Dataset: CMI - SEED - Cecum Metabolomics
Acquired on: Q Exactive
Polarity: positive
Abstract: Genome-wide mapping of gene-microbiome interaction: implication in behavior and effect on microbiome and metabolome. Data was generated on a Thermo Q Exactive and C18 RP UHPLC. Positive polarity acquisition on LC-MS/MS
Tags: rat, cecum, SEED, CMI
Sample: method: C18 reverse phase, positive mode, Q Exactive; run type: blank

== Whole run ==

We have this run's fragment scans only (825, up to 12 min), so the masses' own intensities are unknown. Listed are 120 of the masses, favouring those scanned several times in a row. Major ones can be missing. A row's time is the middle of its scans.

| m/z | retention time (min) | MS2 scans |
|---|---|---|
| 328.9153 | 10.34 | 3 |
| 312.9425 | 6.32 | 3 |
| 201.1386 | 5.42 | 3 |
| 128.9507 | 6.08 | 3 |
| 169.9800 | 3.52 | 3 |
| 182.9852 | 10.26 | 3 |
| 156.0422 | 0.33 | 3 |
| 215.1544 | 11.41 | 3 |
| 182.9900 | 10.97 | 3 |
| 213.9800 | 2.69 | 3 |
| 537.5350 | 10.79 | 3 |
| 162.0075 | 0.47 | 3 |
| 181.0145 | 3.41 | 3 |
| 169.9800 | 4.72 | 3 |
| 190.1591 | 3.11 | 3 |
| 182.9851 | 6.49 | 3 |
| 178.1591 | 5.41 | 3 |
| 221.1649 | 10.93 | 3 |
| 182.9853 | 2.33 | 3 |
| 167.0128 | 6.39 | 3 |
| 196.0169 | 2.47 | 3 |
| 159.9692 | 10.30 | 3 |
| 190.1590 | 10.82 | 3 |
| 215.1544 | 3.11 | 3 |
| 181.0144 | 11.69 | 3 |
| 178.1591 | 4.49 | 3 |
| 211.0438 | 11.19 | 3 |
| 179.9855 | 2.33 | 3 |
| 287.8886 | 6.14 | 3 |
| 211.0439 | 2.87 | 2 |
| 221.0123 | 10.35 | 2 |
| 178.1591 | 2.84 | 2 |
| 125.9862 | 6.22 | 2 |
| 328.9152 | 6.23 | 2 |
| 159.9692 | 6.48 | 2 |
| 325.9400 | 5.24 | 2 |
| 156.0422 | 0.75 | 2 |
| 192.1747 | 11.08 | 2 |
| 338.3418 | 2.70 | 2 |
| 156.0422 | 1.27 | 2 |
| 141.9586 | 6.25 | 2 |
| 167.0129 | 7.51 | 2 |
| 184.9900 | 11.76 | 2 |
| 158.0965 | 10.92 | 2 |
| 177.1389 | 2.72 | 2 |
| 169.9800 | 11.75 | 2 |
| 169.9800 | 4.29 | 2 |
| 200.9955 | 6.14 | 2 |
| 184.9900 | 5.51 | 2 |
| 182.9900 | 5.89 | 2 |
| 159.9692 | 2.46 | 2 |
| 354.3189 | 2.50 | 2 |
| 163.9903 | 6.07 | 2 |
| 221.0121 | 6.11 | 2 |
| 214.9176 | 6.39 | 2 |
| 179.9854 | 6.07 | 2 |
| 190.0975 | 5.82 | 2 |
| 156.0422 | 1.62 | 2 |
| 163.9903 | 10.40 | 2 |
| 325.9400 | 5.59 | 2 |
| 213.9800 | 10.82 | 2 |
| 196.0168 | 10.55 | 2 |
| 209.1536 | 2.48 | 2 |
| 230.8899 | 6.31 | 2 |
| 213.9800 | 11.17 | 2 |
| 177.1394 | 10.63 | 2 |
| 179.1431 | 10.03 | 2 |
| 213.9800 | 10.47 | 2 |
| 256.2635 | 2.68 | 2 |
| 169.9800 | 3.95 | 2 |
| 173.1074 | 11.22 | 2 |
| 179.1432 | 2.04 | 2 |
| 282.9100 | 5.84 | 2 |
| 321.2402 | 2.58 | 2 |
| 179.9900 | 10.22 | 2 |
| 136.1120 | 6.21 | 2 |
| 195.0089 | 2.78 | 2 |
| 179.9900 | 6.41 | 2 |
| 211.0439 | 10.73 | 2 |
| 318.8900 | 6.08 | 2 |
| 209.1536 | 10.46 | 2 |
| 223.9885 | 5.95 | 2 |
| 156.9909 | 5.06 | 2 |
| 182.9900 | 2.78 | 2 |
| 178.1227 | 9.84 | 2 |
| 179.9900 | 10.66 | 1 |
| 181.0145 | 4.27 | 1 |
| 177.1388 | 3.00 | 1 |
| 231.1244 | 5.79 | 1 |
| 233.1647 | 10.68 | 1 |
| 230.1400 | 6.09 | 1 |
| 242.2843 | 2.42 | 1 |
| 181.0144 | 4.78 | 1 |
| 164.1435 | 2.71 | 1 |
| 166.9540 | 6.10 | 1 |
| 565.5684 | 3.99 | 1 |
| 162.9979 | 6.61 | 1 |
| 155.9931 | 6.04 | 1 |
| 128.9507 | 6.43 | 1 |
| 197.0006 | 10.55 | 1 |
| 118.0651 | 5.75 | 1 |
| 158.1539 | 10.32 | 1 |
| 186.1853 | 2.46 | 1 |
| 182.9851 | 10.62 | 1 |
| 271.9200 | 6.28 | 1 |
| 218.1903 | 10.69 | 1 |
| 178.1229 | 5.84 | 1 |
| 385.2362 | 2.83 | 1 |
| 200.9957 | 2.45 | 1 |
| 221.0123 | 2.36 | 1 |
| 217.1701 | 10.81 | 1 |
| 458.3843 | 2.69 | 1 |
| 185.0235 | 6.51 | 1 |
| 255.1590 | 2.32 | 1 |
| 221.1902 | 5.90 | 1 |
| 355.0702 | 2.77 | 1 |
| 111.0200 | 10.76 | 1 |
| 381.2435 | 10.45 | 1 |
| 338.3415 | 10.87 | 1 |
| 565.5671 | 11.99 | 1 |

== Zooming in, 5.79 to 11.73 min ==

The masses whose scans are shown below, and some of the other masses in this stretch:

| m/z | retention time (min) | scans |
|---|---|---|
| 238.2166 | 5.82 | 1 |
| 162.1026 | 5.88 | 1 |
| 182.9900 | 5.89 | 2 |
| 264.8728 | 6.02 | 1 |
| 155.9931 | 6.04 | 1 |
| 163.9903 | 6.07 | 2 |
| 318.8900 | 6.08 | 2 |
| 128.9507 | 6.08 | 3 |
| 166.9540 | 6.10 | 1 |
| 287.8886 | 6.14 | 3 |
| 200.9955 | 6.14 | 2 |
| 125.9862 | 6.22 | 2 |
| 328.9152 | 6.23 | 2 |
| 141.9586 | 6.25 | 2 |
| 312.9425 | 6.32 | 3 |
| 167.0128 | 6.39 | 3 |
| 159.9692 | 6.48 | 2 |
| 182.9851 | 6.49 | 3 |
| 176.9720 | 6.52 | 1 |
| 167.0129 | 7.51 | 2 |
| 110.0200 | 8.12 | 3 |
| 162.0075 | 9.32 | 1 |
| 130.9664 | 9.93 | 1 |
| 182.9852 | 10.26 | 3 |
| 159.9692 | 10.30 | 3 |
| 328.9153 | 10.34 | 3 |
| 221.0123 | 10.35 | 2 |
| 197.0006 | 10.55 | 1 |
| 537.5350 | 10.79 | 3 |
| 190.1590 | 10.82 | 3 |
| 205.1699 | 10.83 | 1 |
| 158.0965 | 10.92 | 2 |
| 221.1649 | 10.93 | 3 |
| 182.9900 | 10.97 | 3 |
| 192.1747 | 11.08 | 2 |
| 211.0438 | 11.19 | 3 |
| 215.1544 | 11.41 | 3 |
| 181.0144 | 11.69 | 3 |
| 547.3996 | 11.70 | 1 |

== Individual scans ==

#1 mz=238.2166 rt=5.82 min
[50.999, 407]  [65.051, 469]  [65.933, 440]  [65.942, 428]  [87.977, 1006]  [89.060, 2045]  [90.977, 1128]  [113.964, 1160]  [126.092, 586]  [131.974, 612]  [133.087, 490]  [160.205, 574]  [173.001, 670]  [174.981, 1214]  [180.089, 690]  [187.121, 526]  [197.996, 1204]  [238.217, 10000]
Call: No annotation.

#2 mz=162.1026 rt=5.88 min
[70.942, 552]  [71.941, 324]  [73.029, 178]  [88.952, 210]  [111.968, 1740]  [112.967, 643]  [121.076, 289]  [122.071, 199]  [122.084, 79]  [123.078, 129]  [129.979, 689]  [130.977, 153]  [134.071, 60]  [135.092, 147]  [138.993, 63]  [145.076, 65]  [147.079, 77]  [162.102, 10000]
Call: Ion formula probably C9H12N3+.

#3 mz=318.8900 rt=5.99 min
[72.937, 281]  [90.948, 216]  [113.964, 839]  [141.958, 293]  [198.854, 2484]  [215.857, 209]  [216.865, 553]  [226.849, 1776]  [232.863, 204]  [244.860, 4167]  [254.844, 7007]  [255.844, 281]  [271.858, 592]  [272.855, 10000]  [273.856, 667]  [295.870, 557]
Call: Reads as inorganic or metal-containing ion. (p = 0.80)

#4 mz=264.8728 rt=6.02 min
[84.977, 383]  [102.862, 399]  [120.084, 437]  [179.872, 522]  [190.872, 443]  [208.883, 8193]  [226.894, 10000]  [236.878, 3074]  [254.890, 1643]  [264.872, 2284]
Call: Reads as inorganic or metal-containing ion. (p = 0.80)

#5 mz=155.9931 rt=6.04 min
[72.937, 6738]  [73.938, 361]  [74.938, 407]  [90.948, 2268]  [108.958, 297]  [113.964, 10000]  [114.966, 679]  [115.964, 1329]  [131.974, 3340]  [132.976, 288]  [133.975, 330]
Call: Reads as inorganic or metal-containing ion. (p = 0.80)

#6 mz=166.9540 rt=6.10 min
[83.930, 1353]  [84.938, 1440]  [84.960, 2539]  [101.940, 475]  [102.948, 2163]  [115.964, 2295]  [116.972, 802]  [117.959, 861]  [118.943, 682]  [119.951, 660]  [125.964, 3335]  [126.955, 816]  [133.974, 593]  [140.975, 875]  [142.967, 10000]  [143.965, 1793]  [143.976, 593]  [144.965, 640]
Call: Reads as inorganic or metal-containing ion. (p = 0.80)

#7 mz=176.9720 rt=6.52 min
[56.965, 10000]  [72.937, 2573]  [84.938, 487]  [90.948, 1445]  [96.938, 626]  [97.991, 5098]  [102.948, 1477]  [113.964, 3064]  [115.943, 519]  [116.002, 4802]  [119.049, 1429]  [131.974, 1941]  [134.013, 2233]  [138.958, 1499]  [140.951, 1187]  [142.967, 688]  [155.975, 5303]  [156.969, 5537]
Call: Reads as inorganic or metal-containing ion. (p = 0.80)

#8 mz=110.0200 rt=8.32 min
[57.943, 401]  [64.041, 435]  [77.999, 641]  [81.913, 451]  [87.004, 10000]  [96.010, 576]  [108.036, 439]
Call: Reads as inorganic or metal-containing ion. (p = 0.92)

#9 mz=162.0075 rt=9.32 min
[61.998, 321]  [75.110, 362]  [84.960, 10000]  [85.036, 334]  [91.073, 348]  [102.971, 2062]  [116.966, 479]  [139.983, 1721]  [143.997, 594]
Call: Reads as inorganic or metal-containing ion. (p = 0.80)

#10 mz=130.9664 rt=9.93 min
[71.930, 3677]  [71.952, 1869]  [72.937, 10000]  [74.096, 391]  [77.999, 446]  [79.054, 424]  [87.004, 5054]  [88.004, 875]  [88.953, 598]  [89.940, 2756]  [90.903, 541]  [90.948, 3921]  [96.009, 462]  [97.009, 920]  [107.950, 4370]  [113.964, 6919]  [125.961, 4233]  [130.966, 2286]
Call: Reads as inorganic or metal-containing ion. (p = 0.80)

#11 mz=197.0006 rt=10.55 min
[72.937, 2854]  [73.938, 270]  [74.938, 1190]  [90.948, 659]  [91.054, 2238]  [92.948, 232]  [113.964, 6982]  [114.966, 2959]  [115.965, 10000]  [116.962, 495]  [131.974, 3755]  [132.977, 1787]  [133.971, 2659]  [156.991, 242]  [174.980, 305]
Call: Reads as inorganic or metal-containing ion. (p = 0.80)

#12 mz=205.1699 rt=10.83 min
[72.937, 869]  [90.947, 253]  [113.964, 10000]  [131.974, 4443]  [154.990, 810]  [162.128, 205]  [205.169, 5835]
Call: Ion formula probably C13H21N2+. This ion alone may not settle the call. Some main peaks are unassigned, so the spectrum may be mixed.

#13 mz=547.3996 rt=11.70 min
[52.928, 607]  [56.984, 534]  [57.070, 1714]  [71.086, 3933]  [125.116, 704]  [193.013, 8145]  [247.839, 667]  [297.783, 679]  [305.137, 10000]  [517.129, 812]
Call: Likely formula C33H54O6 ([M+H]+, ion C33H55O6+). (p = 0.98). Class: Benzene and substituted derivatives.
Assigned peaks:
305.137: C17H21O5+
193.013: C9H5O5+
71.086: C5H11+
57.070: C4H9+

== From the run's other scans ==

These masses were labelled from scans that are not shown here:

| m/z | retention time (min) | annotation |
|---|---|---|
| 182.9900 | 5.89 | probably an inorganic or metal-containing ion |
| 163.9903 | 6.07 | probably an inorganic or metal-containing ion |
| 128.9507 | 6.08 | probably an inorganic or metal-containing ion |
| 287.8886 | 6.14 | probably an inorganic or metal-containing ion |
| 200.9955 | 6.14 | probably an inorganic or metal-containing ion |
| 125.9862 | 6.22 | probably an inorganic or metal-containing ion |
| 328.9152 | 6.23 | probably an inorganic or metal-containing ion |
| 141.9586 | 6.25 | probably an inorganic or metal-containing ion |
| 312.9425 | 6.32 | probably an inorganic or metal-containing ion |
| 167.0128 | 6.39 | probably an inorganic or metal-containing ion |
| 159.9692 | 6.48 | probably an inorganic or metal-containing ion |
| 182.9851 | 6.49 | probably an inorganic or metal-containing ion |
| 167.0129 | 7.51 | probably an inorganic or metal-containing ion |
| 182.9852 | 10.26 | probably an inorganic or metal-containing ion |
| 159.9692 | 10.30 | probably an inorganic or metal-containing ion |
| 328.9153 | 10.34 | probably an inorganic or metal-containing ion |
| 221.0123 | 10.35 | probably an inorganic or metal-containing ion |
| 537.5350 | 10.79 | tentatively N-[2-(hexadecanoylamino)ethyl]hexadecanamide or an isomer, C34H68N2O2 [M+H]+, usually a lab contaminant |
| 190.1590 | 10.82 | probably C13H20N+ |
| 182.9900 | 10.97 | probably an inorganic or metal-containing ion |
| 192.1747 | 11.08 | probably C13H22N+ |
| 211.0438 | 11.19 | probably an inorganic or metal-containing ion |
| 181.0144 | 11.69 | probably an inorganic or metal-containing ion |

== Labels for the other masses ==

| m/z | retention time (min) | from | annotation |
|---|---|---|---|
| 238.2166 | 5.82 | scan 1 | not assigned |
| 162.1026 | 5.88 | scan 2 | tentatively C9H12N3+ |
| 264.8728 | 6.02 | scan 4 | probably an inorganic or metal-containing ion |
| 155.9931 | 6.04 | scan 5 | probably an inorganic or metal-containing ion |
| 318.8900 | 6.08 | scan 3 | probably an inorganic or metal-containing ion |
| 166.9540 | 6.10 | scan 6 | probably an inorganic or metal-containing ion |
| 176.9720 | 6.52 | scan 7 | probably an inorganic or metal-containing ion |
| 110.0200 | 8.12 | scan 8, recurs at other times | probably an inorganic or metal-containing ion (perhaps background, or a peak's tail) |
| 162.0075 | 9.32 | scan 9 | probably an inorganic or metal-containing ion |
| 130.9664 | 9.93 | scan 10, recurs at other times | probably an inorganic or metal-containing ion (perhaps background, or a peak's tail) |
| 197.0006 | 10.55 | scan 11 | probably an inorganic or metal-containing ion |
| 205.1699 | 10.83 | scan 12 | tentatively C13H21N2+ (the spectrum may be mixed) |
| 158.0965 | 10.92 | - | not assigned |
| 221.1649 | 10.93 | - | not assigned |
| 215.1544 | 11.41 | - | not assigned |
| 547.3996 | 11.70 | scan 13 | probably C33H54O6 [M+H]+ |